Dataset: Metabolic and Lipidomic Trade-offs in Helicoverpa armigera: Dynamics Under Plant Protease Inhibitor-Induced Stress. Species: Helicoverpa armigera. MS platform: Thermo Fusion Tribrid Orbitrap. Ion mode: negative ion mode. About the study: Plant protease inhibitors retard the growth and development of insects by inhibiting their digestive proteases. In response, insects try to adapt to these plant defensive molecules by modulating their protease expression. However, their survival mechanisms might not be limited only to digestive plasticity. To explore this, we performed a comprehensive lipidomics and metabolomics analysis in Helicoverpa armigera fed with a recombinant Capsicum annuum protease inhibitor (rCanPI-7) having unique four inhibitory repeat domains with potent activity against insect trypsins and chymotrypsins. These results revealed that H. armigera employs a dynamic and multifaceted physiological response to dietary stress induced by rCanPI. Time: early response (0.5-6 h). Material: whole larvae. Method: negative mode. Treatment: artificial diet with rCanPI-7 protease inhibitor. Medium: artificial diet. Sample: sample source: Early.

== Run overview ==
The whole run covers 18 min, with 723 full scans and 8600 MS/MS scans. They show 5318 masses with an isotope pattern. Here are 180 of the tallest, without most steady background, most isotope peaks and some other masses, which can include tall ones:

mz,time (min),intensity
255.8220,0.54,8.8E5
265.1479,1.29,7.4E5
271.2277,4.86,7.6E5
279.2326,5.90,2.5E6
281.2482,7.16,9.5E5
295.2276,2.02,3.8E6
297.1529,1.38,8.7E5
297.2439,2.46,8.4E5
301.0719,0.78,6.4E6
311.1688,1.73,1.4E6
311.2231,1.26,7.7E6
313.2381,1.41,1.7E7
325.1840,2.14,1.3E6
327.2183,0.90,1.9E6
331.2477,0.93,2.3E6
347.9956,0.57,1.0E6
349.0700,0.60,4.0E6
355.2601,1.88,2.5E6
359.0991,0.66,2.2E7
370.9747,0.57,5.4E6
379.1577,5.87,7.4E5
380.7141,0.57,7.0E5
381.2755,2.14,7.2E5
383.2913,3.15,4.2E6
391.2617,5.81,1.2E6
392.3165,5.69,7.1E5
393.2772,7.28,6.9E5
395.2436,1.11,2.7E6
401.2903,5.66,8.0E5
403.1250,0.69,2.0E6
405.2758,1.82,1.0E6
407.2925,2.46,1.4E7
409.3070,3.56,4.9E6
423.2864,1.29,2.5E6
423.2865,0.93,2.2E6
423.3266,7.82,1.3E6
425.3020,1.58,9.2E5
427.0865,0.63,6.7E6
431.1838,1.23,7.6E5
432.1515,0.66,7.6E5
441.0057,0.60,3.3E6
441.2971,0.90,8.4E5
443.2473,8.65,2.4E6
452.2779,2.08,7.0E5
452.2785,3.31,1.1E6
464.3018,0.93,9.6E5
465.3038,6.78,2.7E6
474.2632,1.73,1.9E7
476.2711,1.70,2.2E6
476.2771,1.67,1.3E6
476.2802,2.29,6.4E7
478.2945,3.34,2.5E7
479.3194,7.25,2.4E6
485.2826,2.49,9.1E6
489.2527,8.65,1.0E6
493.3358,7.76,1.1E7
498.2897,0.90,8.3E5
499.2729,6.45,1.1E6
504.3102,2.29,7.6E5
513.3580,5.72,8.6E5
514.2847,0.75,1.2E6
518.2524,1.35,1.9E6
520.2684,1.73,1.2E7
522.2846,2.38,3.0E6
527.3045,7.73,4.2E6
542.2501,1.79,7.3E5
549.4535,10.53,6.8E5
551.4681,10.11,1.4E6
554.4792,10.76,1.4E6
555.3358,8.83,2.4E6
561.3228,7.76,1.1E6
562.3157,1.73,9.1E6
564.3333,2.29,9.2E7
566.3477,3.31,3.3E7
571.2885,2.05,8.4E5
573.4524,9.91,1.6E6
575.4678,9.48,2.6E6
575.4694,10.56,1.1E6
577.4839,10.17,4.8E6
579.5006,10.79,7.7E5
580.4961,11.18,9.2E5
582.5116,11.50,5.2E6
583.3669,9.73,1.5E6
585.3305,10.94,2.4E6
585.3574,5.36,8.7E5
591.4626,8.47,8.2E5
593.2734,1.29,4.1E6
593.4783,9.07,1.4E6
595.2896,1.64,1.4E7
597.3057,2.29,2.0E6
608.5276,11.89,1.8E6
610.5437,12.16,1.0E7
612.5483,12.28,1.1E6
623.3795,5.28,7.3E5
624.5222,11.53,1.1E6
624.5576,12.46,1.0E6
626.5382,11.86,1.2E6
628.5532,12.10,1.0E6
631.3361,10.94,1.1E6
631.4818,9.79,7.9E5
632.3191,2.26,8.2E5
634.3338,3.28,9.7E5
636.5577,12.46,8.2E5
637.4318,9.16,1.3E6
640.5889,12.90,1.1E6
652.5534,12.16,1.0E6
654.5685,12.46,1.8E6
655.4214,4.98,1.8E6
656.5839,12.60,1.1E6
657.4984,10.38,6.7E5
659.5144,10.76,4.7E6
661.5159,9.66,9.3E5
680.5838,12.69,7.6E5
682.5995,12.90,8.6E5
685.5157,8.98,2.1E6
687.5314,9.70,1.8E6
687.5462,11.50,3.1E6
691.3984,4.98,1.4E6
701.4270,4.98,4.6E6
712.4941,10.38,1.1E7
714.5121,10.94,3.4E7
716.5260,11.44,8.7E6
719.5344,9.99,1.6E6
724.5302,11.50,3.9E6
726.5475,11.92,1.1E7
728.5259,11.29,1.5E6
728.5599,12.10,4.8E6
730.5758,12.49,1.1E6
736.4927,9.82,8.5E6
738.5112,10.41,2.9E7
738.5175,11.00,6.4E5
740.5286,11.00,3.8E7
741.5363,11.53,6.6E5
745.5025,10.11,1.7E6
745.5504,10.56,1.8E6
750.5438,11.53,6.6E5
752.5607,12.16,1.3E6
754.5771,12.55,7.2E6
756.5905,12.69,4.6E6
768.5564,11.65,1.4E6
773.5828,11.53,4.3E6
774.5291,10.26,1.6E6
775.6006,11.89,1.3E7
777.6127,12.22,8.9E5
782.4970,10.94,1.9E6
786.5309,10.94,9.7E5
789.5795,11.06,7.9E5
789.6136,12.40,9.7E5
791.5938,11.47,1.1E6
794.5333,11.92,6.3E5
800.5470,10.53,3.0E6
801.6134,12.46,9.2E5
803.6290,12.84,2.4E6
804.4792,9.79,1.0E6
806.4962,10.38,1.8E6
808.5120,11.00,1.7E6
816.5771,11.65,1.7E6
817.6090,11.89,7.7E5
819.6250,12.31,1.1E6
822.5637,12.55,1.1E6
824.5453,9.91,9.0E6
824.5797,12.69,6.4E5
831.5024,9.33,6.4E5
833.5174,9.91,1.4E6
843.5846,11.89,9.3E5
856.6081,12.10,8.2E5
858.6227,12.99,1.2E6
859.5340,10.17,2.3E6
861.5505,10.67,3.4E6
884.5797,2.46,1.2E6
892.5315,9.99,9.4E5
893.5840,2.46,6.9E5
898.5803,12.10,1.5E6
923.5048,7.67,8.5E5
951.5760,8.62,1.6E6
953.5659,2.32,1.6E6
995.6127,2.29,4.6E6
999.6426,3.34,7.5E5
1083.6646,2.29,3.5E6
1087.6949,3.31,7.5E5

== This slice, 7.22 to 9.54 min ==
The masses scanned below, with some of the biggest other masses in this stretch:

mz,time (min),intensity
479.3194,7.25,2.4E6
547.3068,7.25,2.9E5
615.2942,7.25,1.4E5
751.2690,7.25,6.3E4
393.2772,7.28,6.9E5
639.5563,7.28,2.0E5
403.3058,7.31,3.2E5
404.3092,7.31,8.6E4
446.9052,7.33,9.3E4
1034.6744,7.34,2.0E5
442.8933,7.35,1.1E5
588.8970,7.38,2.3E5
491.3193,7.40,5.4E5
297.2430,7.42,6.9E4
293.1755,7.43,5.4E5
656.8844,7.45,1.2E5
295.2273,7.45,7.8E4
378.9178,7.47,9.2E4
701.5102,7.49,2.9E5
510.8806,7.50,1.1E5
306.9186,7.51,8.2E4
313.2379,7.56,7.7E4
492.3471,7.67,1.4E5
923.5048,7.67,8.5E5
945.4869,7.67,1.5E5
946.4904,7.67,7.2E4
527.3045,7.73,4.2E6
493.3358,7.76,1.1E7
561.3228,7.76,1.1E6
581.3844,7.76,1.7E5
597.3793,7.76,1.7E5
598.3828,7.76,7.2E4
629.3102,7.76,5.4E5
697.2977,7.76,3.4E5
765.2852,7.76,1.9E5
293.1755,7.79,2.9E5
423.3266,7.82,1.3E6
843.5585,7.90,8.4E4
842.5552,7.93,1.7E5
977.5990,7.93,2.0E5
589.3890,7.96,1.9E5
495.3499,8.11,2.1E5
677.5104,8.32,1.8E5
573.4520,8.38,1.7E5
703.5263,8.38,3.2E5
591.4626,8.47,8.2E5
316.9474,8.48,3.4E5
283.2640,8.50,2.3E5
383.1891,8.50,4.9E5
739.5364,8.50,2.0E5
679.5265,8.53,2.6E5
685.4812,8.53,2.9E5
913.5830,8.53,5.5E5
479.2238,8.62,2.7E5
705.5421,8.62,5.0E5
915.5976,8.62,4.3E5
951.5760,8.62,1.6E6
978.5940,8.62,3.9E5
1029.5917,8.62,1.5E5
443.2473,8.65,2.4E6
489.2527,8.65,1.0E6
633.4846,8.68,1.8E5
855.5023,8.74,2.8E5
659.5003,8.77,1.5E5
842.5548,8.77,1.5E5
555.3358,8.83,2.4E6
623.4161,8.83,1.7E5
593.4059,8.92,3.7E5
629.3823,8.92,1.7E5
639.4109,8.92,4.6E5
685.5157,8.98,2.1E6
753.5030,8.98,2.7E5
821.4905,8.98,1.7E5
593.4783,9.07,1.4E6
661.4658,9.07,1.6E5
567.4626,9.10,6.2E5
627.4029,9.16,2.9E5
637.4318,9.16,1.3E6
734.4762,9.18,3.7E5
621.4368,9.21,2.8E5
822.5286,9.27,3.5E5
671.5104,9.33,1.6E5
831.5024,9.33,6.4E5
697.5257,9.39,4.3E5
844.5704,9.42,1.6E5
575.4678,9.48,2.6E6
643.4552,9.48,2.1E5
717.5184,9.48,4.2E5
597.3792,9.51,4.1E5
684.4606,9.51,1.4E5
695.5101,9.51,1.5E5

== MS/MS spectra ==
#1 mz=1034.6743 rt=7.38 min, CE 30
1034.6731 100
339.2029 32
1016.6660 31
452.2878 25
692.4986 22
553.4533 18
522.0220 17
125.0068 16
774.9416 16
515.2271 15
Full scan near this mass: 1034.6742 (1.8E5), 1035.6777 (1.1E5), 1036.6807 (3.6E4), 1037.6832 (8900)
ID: Tentatively Surfactin C, CC(C)CCCCCCCCCC1CC(O)=NC(CCC(=O)O)C(O)=NC(CC(C)C)C(O)=NC(CC(C)C)C(O)=NC(C(C)C)C(O)=NC(CC(=O)O)C(O)=NC(CC(C)C)C(O)=NC(CC(C)C)C(=O)O1 or a related isomer (C53H93N7O13, [M-H]-). Likely class: Peptidomimetics.
Fragment ions:
1016.6660 = C53H90N7O12- (loss of H2O)
1034.6731 = precursor

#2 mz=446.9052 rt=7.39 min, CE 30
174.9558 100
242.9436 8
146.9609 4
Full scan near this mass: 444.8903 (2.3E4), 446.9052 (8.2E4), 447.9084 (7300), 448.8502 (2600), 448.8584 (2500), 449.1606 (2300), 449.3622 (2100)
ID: Reads as inorganic or metal-containing ion. A better scan would help confirm this.

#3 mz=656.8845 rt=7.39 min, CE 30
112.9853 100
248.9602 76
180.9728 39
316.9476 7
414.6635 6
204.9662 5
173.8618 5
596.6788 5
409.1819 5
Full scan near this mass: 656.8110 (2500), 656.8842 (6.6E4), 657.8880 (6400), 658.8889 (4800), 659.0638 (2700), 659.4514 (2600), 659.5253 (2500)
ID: Reads as inorganic or metal-containing ion.

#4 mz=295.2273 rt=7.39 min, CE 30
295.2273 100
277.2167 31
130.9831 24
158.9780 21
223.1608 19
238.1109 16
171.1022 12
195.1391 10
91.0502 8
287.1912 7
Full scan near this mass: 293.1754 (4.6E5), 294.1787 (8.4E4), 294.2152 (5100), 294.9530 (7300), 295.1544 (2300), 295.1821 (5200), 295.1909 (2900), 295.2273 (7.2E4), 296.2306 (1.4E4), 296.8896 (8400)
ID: Ion formula C18H31O3-; adduct and structure open.

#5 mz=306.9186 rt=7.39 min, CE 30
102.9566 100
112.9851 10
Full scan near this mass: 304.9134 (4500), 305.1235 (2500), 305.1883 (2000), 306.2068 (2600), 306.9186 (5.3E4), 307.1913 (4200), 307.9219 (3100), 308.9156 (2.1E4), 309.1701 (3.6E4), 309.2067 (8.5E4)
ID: Reads as inorganic or metal-containing ion.

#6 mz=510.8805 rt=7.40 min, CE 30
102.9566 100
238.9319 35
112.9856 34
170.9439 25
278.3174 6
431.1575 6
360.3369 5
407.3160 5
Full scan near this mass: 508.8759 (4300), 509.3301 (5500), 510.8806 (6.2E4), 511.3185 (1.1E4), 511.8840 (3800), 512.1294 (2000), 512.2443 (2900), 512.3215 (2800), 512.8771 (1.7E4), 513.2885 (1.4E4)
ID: Reads as inorganic or metal-containing ion.

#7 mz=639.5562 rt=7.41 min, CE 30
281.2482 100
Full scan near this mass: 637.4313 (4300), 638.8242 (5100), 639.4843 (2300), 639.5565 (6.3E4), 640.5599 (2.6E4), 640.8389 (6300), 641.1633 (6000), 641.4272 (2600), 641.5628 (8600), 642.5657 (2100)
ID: Tentative composition C39H75O6-.
Fragment ions:
281.2482 = C18H33O2-

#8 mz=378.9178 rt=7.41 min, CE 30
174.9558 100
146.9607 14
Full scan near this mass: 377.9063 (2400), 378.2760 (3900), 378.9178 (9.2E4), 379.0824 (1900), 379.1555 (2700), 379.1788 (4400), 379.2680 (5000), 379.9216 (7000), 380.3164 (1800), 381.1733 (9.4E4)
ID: Reads as inorganic or metal-containing ion.

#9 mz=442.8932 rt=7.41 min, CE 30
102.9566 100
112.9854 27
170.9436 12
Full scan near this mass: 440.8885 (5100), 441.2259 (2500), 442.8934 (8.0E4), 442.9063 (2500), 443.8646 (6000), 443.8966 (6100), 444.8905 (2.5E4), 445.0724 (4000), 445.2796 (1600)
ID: Reads as inorganic or metal-containing ion.

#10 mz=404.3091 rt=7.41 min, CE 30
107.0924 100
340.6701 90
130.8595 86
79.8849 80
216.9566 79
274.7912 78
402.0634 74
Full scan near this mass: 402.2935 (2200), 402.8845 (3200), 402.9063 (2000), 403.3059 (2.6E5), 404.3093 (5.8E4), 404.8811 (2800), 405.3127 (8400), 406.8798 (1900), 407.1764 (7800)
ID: Tentative composition C22H43O6-. The selected precursor is its M+1 isotope peak.

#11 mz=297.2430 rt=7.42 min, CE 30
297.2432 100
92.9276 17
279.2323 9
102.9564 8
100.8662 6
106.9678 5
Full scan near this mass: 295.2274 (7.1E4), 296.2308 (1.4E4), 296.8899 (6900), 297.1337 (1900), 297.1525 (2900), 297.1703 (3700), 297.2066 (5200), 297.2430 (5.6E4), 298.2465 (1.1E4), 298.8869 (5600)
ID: Tentative composition C18H33O3-.

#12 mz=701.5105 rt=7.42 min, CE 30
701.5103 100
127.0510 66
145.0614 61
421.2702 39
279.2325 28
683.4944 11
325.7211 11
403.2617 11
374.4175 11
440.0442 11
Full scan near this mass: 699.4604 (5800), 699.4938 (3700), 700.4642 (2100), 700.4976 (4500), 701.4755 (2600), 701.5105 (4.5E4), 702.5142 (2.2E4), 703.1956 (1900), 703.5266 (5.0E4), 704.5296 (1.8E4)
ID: Tentative composition C41H69N2O7-.
Fragment ions:
127.0510 = C5H7N2O2-
145.0614 = C5H9N2O3-
279.2325 = C18H31O2-
403.2617 = C23H35N2O4-
421.2702 = C23H37N2O5-
701.5103 = precursor

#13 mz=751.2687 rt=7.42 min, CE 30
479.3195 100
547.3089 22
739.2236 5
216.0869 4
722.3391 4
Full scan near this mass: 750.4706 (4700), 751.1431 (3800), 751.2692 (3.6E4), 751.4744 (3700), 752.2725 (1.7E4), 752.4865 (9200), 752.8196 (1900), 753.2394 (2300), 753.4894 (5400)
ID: Tentative composition C34H39N8O12-.
Fragment ions:
216.0869 = C9H14NO5-
479.3195 = C32H39N4-

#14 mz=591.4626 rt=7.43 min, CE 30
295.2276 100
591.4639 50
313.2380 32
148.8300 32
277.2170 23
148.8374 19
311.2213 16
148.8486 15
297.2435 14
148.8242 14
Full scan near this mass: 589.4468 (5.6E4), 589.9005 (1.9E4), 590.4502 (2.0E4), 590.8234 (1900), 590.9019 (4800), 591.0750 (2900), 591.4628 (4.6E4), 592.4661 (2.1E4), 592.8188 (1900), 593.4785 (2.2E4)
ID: Ion formula C36H63O6-; adduct and structure open.
Fragment ions:
277.2170 = C18H29O2-
295.2276 = C18H31O3-
297.2435 = C18H33O3-
311.2213 = C18H31O4-
313.2380 = C18H33O4-
591.4639 = precursor

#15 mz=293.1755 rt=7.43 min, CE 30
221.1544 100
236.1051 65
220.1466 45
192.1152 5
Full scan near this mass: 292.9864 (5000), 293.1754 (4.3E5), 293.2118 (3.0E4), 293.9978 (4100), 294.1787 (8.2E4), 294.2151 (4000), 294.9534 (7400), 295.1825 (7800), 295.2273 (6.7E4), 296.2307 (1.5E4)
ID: Precursor ion composition C17H25O4-; no structure assigned.
Fragment ions:
220.1466 = C14H20O2-•
221.1544 = C14H21O2- (loss of C3H4O2)
236.1051 = C13H16O4-•

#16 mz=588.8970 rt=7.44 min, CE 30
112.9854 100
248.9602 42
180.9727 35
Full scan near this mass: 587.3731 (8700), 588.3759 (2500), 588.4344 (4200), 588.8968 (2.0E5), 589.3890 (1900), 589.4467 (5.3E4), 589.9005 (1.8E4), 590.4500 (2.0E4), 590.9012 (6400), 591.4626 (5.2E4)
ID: Reads as inorganic or metal-containing ion.

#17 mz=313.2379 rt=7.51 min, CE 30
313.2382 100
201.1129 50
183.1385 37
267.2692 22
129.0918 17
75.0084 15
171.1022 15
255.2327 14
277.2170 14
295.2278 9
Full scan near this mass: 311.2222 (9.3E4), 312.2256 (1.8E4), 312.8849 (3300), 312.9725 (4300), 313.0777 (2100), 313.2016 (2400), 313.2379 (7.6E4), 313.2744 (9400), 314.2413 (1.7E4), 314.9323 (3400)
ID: Ion formula C18H33O4-; adduct and structure open. Likely class: Fatty Acyls. May be an in-source fragment.
Fragment ions:
75.0084 = C2H3O3-
129.0918 = C7H13O2-
171.1022 = C9H15O3-
183.1385 = C11H19O2-
201.1129 = C10H17O4-
255.2327 = C16H31O2- (loss of C2H2O2)
277.2170 = C18H29O2- (loss of 2 H2O)
295.2278 = C18H31O3- (loss of H2O)
313.2382 = precursor

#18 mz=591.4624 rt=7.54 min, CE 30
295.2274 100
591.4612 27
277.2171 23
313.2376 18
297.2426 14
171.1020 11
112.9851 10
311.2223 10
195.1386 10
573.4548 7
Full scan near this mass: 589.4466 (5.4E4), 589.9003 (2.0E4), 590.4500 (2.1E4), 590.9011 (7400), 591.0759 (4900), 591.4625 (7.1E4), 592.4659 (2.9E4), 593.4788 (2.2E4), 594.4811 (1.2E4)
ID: Ion formula C36H63O6-; adduct and structure open.
Fragment ions:
171.1020 = C9H15O3-
195.1386 = C12H19O2-
277.2171 = C18H29O2-
295.2274 = C18H31O3-
297.2426 = C18H33O3-
311.2223 = C18H31O4-
313.2376 = C18H33O4-
573.4548 = C36H61O5- (loss of H2O)
591.4612 = precursor

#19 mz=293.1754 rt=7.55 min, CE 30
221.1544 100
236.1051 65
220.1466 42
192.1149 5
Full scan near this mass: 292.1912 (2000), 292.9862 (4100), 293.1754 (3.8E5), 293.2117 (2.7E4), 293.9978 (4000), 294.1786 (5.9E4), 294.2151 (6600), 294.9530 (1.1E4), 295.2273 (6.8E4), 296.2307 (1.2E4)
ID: Precursor ion composition C17H25O4-; no structure assigned.
Fragment ions:
220.1466 = C14H20O2-•
221.1544 = C14H21O2- (loss of C3H4O2)
236.1051 = C13H16O4-•

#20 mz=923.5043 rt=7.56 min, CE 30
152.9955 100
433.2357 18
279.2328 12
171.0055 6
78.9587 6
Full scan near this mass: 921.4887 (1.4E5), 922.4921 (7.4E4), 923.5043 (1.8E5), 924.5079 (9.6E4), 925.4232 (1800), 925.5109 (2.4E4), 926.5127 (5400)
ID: Level 3: C45H82O15P2 | [M-H]- | *OCC(O)COP(=O)(O)OCC(O)COP(=O)(O)OCC(O)CO* with * = 2 chains, 36:4 in total or isomer.
Fragment ions:
78.9587 = O3P-
152.9955 = C3H6O5P-
171.0055 = C3H8O6P-
279.2328 = C18H31O2-

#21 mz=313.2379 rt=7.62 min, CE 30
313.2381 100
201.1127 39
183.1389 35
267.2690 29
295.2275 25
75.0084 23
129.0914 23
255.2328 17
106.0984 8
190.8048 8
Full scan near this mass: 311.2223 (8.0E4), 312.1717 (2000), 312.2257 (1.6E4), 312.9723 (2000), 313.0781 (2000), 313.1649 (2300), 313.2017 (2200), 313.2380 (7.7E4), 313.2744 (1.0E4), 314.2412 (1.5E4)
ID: Ion formula C18H33O4-; adduct and structure open. Likely class: Fatty Acyls. May be an in-source fragment.
Fragment ions:
75.0084 = C2H3O3-
129.0914 = C7H13O2-
183.1389 = C11H19O2-
201.1127 = C10H17O4-
255.2328 = C16H31O2- (loss of C2H2O2)
295.2275 = C18H31O3- (loss of H2O)
313.2381 = precursor

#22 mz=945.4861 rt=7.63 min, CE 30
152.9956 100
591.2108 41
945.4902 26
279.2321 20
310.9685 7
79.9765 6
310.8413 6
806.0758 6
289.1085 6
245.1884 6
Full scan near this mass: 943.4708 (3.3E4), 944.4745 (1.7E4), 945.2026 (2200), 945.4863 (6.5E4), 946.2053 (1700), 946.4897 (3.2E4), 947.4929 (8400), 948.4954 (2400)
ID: Elutes with scan 20, and together they fit one molecule, C45H82O15P2, as [M-H]- there and [M+Na-2H]- here. DLCL 36:4, CCCCCC=CC=CCCCCCCCCC(=O)OCC(O)COP(=O)(O)OCC(O)COP(=O)(O)OCC(O)COC(=O)CCCCCCCCC=CC=CCCCCC or a close isomer (C45H82O15P2, [M+Na-2H]-). Likely class: Glycerophospholipids. Another ion of the same compound would help confirm this.
Fragment ions:
245.1884 = C15H26NaO-
279.2321 = C18H31O2-
945.4902 = precursor

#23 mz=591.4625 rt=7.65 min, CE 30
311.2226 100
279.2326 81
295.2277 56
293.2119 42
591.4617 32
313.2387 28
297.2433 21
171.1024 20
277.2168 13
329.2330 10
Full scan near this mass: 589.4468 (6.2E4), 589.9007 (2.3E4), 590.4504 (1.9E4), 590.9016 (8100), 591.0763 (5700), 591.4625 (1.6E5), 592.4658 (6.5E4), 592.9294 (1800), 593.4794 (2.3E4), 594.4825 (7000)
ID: Ion formula C36H63O6-; adduct and structure open. Likely class: Fatty Acyls.
Fragment ions:
171.1024 = C9H15O3-
277.2168 = C18H29O2-
279.2326 = C18H31O2-
293.2119 = C18H29O3-
295.2277 = C18H31O3-
297.2433 = C18H33O3-
311.2226 = C18H31O4-
313.2387 = C18H33O4-
329.2330 = C18H33O5-
591.4617 = precursor

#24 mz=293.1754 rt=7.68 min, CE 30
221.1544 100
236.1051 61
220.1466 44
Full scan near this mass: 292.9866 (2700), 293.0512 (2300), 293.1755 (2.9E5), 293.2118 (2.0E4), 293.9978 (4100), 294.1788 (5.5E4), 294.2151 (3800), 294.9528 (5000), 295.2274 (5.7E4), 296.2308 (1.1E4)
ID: Precursor ion composition C17H25O4-; no structure assigned.
Fragment ions:
220.1466 = C14H20O2-•
221.1544 = C14H21O2- (loss of C3H4O2)
236.1051 = C13H16O4-•

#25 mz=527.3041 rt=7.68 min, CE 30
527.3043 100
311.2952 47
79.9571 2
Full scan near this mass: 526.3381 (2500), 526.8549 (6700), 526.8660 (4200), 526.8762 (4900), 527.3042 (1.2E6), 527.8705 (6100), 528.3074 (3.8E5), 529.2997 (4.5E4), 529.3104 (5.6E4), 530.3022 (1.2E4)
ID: C28H47O7S-; most likely C28H48O7S as [M-H]-. No structure assigned.
Fragment ions:
311.2952 = C20H39O2-
527.3043 = precursor

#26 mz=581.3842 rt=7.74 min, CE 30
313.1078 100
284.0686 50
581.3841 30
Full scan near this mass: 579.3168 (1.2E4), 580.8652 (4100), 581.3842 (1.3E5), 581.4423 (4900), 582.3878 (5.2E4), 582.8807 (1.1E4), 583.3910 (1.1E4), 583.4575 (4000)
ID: Best formula C36H54O6 as [M-H]-; not identified further.
Fragment ions:
284.0686 = C16H12O5-•
313.1078 = C18H17O5-
581.3841 = precursor

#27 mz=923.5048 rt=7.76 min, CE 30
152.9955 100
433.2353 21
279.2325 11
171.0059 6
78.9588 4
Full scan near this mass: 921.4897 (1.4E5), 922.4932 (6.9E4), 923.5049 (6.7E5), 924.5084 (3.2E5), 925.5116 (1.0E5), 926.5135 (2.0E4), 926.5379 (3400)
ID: Elutes with scan 22, and the two masses fit one molecule, C45H82O15P2, as [M+Na-2H]- there and [M-H]- here. DLCL 36:4, CCCCCC=CC=CCCCCCCCCC(=O)OCC(O)COP(=O)(O)OCC(O)COP(=O)(O)OCC(O)COC(=O)CCCCCCCCC=CC=CCCCCC or a close isomer (C45H82O15P2, [M-H]-).
Candidates for C45H82O15P2 [M-H]-, with the chance of each:
DLCL 36:4, CCCCCC=CC=CCCCCCCCCC(=O)OCC(O)COP(=O)(O)OCC(O)COP(=O)(O)OCC(O)COC(=O)CCCCCCCCC=CC=CCCCCC: 42%
something else: 58%
Fragment ions:
78.9588 = O3P-
152.9955 = C3H6O5P-
171.0059 = C3H8O6P-
279.2325 = C18H31O2-
433.2353 = C21H38O7P-

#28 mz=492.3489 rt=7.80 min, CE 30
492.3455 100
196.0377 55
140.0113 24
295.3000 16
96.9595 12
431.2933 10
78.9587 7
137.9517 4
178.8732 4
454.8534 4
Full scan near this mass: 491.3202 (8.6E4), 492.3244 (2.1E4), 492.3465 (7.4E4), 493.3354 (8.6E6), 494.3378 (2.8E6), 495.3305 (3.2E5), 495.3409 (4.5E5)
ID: Ion formula C25H51NO6P-; adduct and structure open. Likely class: Glycerophospholipids.
Fragment ions:
78.9587 = O3P-
140.0113 = C2H7NO4P-
196.0377 = C5H11NO5P-
295.3000 = C20H39O-
431.2933 = C23H44O5P- (loss of C2H7NO)
492.3455 = precursor

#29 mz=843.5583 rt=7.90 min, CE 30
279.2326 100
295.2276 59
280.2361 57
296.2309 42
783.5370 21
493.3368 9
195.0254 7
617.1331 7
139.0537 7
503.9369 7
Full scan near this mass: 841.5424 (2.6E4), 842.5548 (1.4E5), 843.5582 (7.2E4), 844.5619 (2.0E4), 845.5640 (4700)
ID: Likely the lipid PC 36:4;O (C44H80NO9P, [M+HCOO]-). The selected precursor is its M+1 isotope peak.

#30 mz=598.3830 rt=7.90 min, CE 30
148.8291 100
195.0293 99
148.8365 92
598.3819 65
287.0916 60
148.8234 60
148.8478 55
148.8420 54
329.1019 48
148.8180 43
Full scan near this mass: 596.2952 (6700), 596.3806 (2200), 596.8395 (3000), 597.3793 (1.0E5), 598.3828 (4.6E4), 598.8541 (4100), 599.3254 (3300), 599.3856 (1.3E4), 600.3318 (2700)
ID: Tentative composition C36H53O7-. The selected precursor is its M+1 isotope peak.

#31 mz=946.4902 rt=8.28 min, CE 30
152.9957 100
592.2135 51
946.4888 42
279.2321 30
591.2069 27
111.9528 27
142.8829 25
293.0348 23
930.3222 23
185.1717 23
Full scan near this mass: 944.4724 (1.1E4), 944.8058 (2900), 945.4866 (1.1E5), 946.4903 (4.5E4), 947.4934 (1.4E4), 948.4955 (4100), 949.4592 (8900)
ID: Tentative composition C47H79O15P2-. The selected precursor is its M+1 isotope peak.

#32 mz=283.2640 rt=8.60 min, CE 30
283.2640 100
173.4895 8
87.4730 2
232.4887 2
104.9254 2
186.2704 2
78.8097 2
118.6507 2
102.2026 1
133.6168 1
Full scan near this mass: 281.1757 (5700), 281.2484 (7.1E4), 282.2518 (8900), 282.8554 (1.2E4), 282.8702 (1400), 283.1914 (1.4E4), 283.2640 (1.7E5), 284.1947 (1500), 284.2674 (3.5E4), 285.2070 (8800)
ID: Tentative composition C18H35O2-. A better scan would help confirm this.

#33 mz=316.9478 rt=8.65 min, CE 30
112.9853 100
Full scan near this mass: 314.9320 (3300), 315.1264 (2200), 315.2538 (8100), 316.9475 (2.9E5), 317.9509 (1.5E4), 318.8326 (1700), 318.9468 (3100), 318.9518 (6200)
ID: Likely salt cluster ion: C5HO6F6Na2-. A better scan would help confirm this.

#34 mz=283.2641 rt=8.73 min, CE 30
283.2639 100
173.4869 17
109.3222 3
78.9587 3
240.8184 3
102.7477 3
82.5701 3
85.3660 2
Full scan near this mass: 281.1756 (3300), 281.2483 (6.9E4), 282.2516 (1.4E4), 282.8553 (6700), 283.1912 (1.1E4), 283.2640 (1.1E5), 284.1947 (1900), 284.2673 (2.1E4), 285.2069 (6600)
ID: Ion formula C18H35O2-; adduct and structure open. A better scan would help confirm this.

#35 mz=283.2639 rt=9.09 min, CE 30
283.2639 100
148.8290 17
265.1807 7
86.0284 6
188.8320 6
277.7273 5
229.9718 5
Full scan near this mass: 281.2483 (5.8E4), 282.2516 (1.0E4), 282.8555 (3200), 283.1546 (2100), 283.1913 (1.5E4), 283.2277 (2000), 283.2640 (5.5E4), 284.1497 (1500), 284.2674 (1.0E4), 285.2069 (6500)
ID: Tentative composition C18H35O2-.

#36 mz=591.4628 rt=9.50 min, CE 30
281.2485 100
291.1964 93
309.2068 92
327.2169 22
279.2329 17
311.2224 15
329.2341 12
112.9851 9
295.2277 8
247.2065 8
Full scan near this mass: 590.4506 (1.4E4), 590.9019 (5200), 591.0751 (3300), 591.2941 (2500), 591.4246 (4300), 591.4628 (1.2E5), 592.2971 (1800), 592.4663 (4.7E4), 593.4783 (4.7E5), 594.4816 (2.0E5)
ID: Ion formula C36H63O6-; adduct and structure open. Likely class: Fatty Acyls.
Fragment ions:
247.2065 = C17H27O-
279.2329 = C18H31O2-
281.2485 = C18H33O2-
291.1964 = C18H27O3-
295.2277 = C18H31O3-
309.2068 = C18H29O4-
311.2224 = C18H31O4-
327.2169 = C18H31O5-
329.2341 = C18H33O5-

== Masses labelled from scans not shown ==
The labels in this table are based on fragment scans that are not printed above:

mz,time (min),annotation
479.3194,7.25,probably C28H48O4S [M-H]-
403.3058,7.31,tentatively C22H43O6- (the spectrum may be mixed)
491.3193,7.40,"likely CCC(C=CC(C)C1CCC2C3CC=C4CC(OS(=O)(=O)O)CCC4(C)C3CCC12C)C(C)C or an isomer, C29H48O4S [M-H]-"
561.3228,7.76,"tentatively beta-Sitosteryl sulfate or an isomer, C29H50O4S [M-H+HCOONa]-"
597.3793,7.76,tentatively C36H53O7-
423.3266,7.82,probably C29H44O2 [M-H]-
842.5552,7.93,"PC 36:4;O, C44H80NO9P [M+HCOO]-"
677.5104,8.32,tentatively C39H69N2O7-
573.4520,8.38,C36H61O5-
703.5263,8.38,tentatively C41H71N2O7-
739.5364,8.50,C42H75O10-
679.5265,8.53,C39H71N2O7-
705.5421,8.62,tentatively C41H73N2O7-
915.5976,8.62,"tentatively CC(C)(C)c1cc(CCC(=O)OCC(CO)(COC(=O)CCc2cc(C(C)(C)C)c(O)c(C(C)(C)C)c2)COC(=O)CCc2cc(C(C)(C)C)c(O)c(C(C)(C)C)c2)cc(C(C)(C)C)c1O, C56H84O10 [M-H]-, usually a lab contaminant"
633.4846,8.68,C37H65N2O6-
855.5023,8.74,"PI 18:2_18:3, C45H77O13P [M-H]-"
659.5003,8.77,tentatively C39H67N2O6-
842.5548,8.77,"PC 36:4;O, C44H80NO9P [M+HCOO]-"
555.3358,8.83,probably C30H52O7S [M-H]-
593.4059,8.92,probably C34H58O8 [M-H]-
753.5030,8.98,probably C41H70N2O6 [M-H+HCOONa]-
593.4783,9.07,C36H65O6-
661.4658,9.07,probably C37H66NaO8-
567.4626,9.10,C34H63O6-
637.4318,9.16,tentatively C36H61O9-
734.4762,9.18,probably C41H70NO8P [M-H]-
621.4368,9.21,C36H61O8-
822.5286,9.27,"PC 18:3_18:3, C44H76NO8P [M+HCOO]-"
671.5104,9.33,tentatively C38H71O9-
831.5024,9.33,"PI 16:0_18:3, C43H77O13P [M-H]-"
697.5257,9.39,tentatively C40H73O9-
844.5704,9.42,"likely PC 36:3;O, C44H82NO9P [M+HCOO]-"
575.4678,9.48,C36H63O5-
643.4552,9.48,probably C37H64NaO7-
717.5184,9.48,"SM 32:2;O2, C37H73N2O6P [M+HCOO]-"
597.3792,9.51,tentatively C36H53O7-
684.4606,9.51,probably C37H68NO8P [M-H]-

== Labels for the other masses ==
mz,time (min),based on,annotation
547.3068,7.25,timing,probably [M-H+HCOONa]- of the molecule that gives 479.3194 (C28H48O4S)
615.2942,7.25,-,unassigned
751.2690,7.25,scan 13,tentatively C34H39N8O12-
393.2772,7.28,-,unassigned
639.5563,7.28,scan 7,tentatively C39H75O6-
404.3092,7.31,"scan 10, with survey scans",probably an isotope peak of 403.3058
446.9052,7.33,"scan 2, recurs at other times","probably an inorganic or metal-containing ion (perhaps background, or a peak's tail)"
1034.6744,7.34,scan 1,"tentatively Surfactin C or an isomer, C53H93N7O13 [M-H]-"
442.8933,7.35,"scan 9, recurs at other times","probably an inorganic or metal-containing ion (perhaps background, or a peak's tail)"
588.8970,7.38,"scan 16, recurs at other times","probably an inorganic or metal-containing ion (perhaps background, or a peak's tail)"
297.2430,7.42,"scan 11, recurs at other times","tentatively C18H33O3- (perhaps background, or a peak's tail)"
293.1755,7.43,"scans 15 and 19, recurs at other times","C17H25O4- (perhaps background, or a peak's tail)"
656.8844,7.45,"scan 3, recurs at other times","probably an inorganic or metal-containing ion (perhaps background, or a peak's tail)"
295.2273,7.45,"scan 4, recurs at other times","probably C18H31O3- (perhaps background, or a peak's tail)"
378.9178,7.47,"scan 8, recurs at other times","probably an inorganic or metal-containing ion (perhaps background, or a peak's tail)"
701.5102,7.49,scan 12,tentatively C41H69N2O7-
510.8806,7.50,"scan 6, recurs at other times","probably an inorganic or metal-containing ion (perhaps background, or a peak's tail)"
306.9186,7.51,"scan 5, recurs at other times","probably an inorganic or metal-containing ion (perhaps background, or a peak's tail)"
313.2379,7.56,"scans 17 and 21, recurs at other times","C18H33O4- (perhaps background, or a peak's tail)"
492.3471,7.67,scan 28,C25H51NO6P-
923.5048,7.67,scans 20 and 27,"DLCL 36:4 or an isomer, C45H82O15P2 [M-H]-"
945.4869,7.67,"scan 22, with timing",probably [M+Na-2H]- of the molecule that gives 923.5048 (DLCL 36:4 or an isomer)
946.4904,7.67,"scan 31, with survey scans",probably an isotope peak of 945.4869
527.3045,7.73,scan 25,probably C28H48O7S [M-H]-
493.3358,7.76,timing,probably [M-H]- of the molecule that gives 561.3228 (tentatively beta-Sitosteryl sulfate or an isomer)
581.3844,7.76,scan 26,probably C36H54O6 [M-H]-
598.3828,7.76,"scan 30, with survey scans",probably an isotope peak of 597.3793
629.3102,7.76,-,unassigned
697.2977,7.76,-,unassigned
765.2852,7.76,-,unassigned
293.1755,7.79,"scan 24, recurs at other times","C17H25O4- (perhaps background, or a peak's tail)"
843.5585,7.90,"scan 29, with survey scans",probably an isotope peak of 842.5552
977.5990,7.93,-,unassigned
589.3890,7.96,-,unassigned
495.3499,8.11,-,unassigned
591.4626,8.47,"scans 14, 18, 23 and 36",C36H63O6-
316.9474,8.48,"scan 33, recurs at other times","probably a salt cluster ion (perhaps background, or a peak's tail)"
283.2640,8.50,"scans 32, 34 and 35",tentatively C18H35O2-
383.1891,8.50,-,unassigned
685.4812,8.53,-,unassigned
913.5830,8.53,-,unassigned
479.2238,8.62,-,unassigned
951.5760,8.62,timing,"probably [M+Cl]- of the molecule that gives 915.5976 (C56H84O10), usually a lab contaminant"
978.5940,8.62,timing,"probably [M+NO3]- of the molecule that gives 915.5976 (C56H84O10), usually a lab contaminant"
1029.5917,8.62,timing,"probably [M+CF3COO]- of the molecule that gives 915.5976 (C56H84O10), usually a lab contaminant"
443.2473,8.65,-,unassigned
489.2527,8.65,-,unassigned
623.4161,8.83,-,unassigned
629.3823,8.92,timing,probably [M+Cl]- of the molecule that gives 593.4059 (C34H58O8)
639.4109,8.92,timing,probably [M+HCOO]- of the molecule that gives 593.4059 (C34H58O8)
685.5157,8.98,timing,probably [M-H]- of the molecule that gives 753.5030 (C41H70N2O6)
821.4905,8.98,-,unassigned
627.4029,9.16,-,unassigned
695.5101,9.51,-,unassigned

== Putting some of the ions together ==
- At 7.25 min, 2 masses probably come from one molecule, C28H48O4S: 479.3194 [M-H]- and 547.3068 [M-H+HCOONa]-.
- At 7.67 min, 2 masses probably come from one molecule, DLCL 36:4 or an isomer (C45H82O15P2): 923.5048 [M-H]- and 945.4869 [M+Na-2H]-.
- At 7.76 min, 2 masses probably come from one molecule, tentatively beta-Sitosteryl sulfate or an isomer (C29H50O4S): 561.3228 [M-H+HCOONa]- and 493.3358 [M-H]-.
- At 8.62 min, 4 masses probably come from one molecule, tentatively CC(C)(C)c1cc(CCC(=O)OCC(CO)(COC(=O)CCc2cc(C(C)(C)C)c(O)c(C(C)(C)C)c2)COC(=O)CCc2cc(C(C)(C)C)c(O)c(C(C)(C)C)c2)cc(C(C)(C)C)c1O (C56H84O10), usually a lab contaminant: 915.5976 [M-H]-, 951.5760 [M+Cl]-, 978.5940 [M+NO3]- and 1029.5917 [M+CF3COO]-.
- At 8.92 min, 3 masses probably come from one molecule, C34H58O8: 593.4059 [M-H]-, 639.4109 [M+HCOO]- and 629.3823 [M+Cl]-.
- At 8.98 min, 2 masses probably come from one molecule, C41H70N2O6: 753.5030 [M-H+HCOONa]- and 685.5157 [M-H]-.